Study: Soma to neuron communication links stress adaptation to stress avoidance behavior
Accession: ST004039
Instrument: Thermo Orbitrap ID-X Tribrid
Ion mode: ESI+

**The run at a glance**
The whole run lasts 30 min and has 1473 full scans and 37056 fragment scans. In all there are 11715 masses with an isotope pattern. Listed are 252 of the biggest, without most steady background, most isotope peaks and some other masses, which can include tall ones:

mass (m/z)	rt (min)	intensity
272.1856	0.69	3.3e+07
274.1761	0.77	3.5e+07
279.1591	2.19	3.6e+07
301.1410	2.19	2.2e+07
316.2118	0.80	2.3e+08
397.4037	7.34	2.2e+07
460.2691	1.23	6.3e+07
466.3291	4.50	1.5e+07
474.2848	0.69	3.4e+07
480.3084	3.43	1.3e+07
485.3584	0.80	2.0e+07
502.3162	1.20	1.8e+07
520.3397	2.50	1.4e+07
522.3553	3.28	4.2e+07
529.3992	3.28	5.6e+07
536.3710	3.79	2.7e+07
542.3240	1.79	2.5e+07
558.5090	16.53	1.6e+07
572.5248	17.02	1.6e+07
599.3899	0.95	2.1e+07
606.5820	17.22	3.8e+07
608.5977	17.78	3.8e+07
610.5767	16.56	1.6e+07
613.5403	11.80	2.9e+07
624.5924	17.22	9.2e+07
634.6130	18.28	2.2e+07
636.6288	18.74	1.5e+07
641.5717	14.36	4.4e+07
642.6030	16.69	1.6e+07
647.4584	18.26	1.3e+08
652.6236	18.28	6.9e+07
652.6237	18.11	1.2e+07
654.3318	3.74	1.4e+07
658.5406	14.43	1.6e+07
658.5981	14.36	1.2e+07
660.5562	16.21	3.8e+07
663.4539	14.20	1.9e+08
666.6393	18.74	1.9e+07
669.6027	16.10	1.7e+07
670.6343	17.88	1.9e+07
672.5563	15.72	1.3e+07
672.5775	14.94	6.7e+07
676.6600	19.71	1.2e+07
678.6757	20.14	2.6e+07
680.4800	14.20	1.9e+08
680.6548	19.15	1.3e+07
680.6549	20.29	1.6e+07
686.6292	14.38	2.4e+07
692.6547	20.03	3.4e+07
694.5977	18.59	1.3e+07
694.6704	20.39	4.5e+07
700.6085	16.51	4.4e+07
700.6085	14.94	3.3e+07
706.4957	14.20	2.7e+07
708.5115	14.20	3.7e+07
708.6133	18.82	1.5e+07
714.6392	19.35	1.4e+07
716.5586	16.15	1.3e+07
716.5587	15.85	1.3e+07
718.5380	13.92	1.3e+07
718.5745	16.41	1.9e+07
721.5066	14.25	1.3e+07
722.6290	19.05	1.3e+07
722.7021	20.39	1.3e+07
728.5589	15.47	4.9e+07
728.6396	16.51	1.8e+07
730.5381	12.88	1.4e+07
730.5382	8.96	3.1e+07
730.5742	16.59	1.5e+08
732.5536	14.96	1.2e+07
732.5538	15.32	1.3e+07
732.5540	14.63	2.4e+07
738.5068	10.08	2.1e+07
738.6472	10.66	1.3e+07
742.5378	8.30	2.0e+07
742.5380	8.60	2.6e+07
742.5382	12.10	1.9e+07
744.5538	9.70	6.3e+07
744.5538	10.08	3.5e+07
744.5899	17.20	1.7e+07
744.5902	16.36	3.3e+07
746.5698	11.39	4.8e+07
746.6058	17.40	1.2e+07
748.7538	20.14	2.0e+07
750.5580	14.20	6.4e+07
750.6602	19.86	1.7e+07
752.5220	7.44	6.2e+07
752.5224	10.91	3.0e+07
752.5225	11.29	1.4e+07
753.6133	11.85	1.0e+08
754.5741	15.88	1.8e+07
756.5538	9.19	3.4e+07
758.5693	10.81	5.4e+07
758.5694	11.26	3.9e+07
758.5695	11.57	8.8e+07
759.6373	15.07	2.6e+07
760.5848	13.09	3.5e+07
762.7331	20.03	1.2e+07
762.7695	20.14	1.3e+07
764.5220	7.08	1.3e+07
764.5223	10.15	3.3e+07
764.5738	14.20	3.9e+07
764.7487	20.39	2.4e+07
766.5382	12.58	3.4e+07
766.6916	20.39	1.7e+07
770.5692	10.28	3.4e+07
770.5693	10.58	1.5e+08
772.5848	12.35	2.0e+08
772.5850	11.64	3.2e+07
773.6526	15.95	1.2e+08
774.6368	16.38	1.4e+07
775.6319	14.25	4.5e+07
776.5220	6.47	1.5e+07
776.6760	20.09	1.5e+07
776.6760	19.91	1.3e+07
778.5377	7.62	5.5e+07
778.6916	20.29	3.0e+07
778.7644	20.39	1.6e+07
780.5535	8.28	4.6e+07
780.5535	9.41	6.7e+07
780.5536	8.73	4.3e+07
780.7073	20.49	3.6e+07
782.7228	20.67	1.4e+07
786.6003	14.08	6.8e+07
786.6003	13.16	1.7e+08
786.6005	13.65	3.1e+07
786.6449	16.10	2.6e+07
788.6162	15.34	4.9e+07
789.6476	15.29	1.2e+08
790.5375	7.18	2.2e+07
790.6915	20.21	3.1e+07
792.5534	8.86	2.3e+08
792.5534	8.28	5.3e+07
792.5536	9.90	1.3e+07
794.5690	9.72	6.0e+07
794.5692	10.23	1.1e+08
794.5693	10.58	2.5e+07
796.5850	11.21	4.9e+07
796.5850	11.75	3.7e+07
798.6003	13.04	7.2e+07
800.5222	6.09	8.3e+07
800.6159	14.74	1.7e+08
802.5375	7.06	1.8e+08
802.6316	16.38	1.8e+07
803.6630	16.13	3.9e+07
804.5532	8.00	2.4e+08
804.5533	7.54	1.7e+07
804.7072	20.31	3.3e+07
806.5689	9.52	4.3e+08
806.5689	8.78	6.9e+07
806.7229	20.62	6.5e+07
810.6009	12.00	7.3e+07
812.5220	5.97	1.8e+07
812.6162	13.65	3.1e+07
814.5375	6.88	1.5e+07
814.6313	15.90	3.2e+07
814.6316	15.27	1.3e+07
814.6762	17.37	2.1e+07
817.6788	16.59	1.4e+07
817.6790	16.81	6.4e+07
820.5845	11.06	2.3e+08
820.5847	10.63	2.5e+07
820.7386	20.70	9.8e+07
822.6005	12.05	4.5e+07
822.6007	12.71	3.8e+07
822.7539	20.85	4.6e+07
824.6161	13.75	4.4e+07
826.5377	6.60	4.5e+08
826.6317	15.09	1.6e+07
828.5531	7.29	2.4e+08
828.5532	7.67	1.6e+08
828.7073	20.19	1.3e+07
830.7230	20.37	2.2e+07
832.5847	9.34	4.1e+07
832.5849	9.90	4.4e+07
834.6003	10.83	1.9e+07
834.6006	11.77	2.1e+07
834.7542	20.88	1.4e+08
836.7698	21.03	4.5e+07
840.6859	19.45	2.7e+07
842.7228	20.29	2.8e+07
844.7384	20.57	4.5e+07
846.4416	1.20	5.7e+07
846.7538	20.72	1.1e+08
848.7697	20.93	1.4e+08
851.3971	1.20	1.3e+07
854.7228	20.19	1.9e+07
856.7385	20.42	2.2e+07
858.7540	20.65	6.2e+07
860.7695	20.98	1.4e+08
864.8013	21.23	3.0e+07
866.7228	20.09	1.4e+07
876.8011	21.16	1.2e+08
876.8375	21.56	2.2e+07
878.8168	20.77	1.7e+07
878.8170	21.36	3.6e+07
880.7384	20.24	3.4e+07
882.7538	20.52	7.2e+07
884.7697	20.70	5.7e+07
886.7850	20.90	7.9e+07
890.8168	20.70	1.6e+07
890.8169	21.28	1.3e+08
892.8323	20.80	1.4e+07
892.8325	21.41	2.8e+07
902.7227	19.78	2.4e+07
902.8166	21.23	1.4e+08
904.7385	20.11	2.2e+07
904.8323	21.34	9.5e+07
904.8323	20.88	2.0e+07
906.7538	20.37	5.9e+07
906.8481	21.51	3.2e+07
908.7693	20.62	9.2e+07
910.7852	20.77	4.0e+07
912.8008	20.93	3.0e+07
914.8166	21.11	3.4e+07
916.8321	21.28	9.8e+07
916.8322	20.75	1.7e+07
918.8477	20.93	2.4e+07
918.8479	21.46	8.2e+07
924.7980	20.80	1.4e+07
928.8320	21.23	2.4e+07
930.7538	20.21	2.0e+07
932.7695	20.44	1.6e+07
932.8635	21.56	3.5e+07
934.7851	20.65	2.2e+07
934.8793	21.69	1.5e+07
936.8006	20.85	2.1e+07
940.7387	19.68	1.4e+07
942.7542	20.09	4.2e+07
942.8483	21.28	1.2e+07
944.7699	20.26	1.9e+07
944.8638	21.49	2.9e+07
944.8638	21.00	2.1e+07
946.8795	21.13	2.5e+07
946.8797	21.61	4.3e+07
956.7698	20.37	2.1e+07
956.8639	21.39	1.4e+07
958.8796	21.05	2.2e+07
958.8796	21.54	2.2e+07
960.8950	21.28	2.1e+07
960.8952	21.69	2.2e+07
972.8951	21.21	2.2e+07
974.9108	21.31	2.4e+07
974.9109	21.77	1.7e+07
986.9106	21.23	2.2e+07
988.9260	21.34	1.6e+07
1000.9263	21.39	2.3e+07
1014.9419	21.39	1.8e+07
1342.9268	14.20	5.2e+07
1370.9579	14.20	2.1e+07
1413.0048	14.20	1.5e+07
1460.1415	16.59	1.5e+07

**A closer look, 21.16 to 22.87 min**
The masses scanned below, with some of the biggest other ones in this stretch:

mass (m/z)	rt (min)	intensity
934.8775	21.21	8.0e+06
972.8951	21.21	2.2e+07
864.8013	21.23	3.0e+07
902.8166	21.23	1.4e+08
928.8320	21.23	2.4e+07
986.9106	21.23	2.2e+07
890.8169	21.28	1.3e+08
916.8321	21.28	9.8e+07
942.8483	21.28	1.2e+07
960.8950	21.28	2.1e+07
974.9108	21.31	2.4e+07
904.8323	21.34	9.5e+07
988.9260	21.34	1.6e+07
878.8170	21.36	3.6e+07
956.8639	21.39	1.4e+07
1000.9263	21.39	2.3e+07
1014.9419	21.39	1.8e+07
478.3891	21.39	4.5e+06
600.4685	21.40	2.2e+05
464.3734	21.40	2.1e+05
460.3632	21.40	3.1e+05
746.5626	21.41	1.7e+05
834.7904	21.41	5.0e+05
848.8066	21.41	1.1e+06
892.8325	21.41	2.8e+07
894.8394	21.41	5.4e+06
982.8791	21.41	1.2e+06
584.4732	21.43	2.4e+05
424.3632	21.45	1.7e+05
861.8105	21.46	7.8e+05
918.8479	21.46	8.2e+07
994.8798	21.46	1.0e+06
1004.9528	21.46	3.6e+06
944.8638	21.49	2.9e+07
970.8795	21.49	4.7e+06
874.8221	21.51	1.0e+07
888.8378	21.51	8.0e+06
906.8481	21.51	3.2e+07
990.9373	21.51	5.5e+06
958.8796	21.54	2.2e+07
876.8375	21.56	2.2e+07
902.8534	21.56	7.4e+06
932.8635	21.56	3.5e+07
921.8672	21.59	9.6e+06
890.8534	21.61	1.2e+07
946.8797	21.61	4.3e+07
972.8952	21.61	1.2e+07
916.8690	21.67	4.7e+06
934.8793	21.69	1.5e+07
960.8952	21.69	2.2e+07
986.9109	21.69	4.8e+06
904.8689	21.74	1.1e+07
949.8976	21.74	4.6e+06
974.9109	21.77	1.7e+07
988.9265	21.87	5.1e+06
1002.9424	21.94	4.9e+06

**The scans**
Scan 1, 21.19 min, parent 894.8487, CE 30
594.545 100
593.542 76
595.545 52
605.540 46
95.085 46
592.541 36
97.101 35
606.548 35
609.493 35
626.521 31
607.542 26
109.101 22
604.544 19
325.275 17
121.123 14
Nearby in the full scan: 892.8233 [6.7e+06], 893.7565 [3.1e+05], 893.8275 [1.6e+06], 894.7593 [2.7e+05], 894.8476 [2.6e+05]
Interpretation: Composition C56H112NO6+; not identified further. The spectrum may be mixed.

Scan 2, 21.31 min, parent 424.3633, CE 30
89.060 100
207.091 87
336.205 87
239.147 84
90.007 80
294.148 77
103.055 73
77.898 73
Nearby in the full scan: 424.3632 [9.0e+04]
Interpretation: [M+NH4]+ of C22H46O6; probably Laureth-5, CCCCCCCCCCCCOCCOCCOCCOCCOCCO or a near isomer. Much of the strong signal is not assigned to this ion.

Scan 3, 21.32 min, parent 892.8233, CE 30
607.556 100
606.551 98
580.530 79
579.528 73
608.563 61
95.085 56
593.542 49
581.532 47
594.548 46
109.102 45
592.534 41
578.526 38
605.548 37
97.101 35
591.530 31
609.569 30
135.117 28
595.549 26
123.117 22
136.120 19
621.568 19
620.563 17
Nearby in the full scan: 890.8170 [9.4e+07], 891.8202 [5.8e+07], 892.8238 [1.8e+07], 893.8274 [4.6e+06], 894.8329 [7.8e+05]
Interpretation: Composition C56H108NO6+; not identified further. What was isolated is the M+2 isotope of that ion.

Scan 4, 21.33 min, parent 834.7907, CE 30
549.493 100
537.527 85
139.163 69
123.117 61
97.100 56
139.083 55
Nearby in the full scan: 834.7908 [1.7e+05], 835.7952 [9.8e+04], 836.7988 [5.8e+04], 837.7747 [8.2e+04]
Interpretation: Ion formula probably C53H104NO5+.

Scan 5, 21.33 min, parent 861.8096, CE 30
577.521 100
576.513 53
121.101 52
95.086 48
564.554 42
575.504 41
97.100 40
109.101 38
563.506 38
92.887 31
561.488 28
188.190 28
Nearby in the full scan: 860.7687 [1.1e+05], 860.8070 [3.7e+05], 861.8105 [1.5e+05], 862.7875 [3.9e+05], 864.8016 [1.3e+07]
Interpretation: Ion formula probably C55H106NO5+. What was isolated is the M+1 isotope of that ion. The spectrum may be mixed.

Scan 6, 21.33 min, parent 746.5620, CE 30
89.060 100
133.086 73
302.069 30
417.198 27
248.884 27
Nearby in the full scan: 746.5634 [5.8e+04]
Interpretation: Likely formula C37H76O13 ([M+NH4]+, ion C37H80NO13+).
Ranked candidates for C37H76O13 [M+NH4]+: CCCCCCCCCCCCCOCCOCCOCCOCCOCCOCCOCCOCCOCCOCCOCCOCCO: 0.16 | other: 0.84
Peaks: m/z 89.060 C4H9O2+ | m/z 133.086 C6H13O3+

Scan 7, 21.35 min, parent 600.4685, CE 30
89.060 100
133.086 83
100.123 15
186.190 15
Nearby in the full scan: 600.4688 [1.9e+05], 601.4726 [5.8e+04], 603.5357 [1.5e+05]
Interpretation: Tentatively Polidocanol, CCCCCCCCCCCCOCCOCCOCCOCCOCCOCCOCCOCCOCCO or a related isomer (C30H62O10, [M+NH4]+). Likely class: Organooxygen compounds.
Ranked candidates for C30H62O10 [M+NH4]+: Polidocanol, CCCCCCCCCCCCOCCOCCOCCOCCOCCOCCOCCOCCOCCO: 0.32 | CCCCCCOCCOCCOCCOCCOCCOCCOCCOCCOCCOCCCCCC: 0.07 | CCCCCCCOCCOCCOCCOCCOCCOCCOCCOCCOCCOCCCCC: 0.06 | other: 0.55
Peaks: m/z 89.060 C4H9O2+ | m/z 133.086 C6H13O3+

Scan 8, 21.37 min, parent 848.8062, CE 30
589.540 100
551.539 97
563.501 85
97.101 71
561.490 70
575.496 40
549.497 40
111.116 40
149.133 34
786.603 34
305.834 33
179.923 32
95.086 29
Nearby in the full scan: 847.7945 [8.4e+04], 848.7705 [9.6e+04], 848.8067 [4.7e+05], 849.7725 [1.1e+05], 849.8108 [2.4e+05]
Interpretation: Ion formula probably C54H106NO5+.
Peaks: m/z 95.086 C7H11+ | m/z 97.101 C7H13+ | m/z 111.116 C8H15+ | m/z 149.133 C11H17+ | m/z 551.539 C36H71O3+ | m/z 563.501 C36H67O4+

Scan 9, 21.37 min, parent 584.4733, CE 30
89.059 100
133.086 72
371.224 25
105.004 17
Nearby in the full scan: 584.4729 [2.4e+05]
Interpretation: Tentatively CCCCCCCCCCCCCCOCCOCCOCCOCCOCCOCCOCCOCCO or a related isomer (C30H62O9, [M+NH4]+). Likely class: Organooxygen compounds.
Peaks: m/z 89.059 C4H9O2+ | m/z 133.086 C6H13O3+

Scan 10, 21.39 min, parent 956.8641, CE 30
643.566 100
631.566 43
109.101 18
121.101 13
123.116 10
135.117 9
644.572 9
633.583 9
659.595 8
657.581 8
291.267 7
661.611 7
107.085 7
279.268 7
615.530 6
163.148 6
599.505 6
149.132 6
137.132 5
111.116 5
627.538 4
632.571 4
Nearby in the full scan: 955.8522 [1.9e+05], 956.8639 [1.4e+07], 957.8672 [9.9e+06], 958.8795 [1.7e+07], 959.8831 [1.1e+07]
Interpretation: Lipid: TG 58:4 (C61H110O6, [M+NH4]+). Sum composition; the individual chains are not resolved.
Peaks: m/z 107.085 C8H11+ | m/z 109.101 C8H13+ | m/z 111.116 C8H15+ | m/z 121.101 C9H13+ | m/z 123.116 C9H15+ | m/z 135.117 C10H15+ | m/z 137.132 C10H17+ | m/z 149.132 C11H17+ | m/z 163.148 C12H19+ | m/z 279.268 C19H35O+ | m/z 291.267 C20H35O+ | m/z 631.566 C41H75O4+ | m/z 643.566 C42H75O4+ | m/z 657.581 C43H77O4+ | m/z 659.595 C43H79O4+ | m/z 661.611 C43H81O4+

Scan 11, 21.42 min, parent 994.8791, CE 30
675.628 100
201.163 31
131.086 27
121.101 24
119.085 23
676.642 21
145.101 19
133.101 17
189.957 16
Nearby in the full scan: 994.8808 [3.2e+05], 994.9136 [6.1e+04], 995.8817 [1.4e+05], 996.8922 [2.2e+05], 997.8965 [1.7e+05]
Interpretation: Likely formula C64H112O6 ([M+NH4]+, ion C64H116NO6+). Likely class: Glycerolipids.
Peaks: m/z 119.085 C9H11+ | m/z 121.101 C9H13+ | m/z 131.086 C10H11+ | m/z 133.101 C10H13+ | m/z 145.101 C11H13+ | m/z 201.163 C15H21+ | m/z 675.628 C44H83O4+

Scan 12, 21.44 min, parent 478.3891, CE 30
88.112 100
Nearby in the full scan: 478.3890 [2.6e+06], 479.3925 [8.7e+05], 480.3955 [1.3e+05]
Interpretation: Composition C29H52NO4+; not identified further. Likely class: Steroids and steroid derivatives.
Peaks: m/z 88.112 C5H14N+

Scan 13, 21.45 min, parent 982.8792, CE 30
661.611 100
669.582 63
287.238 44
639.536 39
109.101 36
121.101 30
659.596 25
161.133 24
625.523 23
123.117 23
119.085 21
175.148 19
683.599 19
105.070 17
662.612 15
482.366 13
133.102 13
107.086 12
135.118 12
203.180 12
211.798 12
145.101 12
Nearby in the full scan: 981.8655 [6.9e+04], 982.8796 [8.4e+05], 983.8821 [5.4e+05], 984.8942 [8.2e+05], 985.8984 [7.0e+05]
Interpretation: Likely formula C63H112O6 ([M+NH4]+, ion C63H116NO6+). Likely class: Glycerolipids.
Peaks: m/z 105.070 C8H9+ | m/z 107.086 C8H11+ | m/z 109.101 C8H13+ | m/z 119.085 C9H11+ | m/z 121.101 C9H13+ | m/z 123.117 C9H15+ | m/z 133.102 C10H13+ | m/z 145.101 C11H13+ | m/z 161.133 C12H17+ | m/z 175.148 C13H19+ | m/z 203.180 C15H23+ | m/z 659.596 C43H79O4+ | m/z 661.611 C43H81O4+ | m/z 669.582 C44H77O4+

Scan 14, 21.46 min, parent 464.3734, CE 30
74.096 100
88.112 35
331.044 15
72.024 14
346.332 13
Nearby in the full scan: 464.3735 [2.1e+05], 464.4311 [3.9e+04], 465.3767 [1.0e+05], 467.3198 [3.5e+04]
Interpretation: Composition C28H50NO4+; not identified further.
Peaks: m/z 74.096 C4H12N+ | m/z 88.112 C5H14N+

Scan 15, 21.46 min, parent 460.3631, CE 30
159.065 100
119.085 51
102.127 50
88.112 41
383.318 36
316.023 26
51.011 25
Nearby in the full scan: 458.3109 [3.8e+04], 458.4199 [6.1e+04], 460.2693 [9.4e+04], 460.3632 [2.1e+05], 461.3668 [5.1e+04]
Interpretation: Composition C25H50NO6+; not identified further.
Peaks: m/z 119.085 C9H11+ | m/z 159.065 C7H11O4+

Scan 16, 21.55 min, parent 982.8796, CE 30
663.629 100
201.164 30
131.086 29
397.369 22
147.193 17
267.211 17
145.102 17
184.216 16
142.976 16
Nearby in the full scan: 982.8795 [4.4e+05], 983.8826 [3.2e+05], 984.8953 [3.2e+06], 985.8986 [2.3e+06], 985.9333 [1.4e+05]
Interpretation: Composition C63H116NO6+; not identified further. Likely class: Glycerolipids.
Peaks: m/z 131.086 C10H11+ | m/z 201.164 C15H21+ | m/z 267.211 C20H27+ | m/z 397.369 C28H47N+• | m/z 663.629 C43H83O4+

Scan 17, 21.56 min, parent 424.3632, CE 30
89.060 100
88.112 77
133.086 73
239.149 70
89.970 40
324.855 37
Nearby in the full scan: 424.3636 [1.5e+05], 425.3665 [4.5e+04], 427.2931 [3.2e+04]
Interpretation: Composition C22H50NO6+; not identified further. Likely class: Organooxygen compounds.
Peaks: m/z 239.149 C10H23O6+ (loss of C12H27N)

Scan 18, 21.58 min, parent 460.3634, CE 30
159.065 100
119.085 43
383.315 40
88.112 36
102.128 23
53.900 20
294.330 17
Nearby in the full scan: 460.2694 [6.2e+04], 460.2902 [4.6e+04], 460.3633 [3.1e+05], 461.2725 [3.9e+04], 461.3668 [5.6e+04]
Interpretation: Composition C25H50NO6+; not identified further.
Peaks: m/z 119.085 C9H11+ | m/z 159.065 C7H11O4+ | m/z 383.315 C23H43O4+ (loss of C2H7NO2)

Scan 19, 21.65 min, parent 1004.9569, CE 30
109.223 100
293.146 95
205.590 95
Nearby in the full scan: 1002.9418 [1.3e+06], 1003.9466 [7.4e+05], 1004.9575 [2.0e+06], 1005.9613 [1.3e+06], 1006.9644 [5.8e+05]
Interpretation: Ion formula probably C64H126NO6+. A better scan would help confirm this. Much of the strong signal is not assigned to this ion.

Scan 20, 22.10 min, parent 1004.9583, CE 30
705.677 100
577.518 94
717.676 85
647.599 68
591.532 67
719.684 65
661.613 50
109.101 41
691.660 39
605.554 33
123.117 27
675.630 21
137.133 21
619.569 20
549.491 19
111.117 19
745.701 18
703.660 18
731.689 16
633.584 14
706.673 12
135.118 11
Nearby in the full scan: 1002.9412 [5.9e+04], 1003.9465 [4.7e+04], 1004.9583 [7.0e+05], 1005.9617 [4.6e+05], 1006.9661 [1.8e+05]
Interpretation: [M+NH4]+ of TG 61:1, C64H122O6 (rule-based lipid annotation).
Peaks: m/z 109.101 C8H13+ | m/z 111.117 C8H15+ | m/z 123.117 C9H15+ | m/z 137.133 C10H17+ | m/z 577.518 C37H69O4+ | m/z 591.532 C38H71O4+ | m/z 661.613 C43H81O4+ | m/z 691.660 C45H87O4+ | m/z 703.660 C46H87O4+ | m/z 717.676 C47H89O4+ | m/z 731.689 C48H91O4+

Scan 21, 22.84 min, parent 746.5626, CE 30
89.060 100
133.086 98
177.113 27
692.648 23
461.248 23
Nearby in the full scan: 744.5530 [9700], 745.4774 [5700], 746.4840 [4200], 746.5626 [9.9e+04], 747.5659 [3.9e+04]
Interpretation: Likely formula C37H76O13 ([M+NH4]+, ion C37H80NO13+).
Ranked candidates for C37H76O13 [M+NH4]+: CCCCCCCCCCCCCOCCOCCOCCOCCOCCOCCOCCOCCOCCOCCOCCOCCO: 0.18 | other: 0.82
Peaks: m/z 89.060 C4H9O2+ | m/z 133.086 C6H13O3+

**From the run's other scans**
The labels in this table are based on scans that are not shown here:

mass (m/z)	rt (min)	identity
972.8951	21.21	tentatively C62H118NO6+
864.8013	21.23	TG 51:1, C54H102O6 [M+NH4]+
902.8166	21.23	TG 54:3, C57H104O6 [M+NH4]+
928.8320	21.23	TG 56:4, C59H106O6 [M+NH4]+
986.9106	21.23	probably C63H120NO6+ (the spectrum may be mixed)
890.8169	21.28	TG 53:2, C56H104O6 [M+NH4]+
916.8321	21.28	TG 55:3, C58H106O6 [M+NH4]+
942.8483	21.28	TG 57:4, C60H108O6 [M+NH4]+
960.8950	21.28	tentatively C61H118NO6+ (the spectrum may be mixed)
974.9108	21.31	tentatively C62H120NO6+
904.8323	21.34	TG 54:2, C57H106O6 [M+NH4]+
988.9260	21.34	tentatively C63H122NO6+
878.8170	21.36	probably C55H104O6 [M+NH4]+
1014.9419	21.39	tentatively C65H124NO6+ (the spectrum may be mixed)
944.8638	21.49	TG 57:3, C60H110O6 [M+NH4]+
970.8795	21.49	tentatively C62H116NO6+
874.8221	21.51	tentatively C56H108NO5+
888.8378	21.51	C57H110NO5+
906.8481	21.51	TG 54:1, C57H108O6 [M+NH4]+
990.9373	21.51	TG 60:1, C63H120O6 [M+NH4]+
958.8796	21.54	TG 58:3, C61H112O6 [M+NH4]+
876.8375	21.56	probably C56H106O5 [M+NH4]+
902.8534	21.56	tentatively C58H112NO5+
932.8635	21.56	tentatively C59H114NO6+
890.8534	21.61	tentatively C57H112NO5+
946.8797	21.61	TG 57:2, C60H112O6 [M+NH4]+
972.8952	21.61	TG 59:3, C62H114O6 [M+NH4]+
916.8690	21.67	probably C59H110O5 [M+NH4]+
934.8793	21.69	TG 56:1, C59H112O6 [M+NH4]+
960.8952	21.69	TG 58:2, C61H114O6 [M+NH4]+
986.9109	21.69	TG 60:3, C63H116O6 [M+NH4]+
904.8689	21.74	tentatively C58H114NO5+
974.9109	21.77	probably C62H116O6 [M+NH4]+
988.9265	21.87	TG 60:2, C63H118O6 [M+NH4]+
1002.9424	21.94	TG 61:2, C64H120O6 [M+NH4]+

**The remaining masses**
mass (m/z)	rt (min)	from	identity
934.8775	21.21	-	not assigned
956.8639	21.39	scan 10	TG 58:4, C61H110O6 [M+NH4]+
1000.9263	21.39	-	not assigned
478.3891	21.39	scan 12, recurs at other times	C29H52NO4+ (perhaps background, or a peak's tail)
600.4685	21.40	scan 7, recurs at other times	tentatively Polidocanol or an isomer, C30H62O10 [M+NH4]+, usually a lab contaminant (perhaps background, or a peak's tail)
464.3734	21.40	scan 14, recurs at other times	C28H50NO4+ (perhaps background, or a peak's tail)
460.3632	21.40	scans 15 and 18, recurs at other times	C25H50NO6+ (perhaps background, or a peak's tail)
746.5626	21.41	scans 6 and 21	probably C37H76O13 [M+NH4]+
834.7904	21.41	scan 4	tentatively C53H104NO5+
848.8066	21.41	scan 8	tentatively C54H106NO5+
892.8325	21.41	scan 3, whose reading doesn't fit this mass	not assigned
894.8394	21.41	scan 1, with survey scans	probably an isotope peak of 892.8325, and not the ion that its scan alone suggests
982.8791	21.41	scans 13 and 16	probably C63H112O6 [M+NH4]+
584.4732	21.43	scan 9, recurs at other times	tentatively CCCCCCCCCCCCCCOCCOCCOCCOCCOCCOCCOCCOCCO or an isomer, C30H62O9 [M+NH4]+, usually a lab contaminant (perhaps background, or a peak's tail)
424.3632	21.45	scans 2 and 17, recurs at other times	likely Laureth-5 or an isomer, C22H46O6 [M+NH4]+ (the spectrum may be mixed), usually a lab contaminant (perhaps background, or a peak's tail)
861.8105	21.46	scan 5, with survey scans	probably an isotope peak of 860.8065
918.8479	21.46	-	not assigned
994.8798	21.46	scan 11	probably C64H112O6 [M+NH4]+
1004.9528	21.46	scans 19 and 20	TG 61:1, C64H122O6 [M+NH4]+
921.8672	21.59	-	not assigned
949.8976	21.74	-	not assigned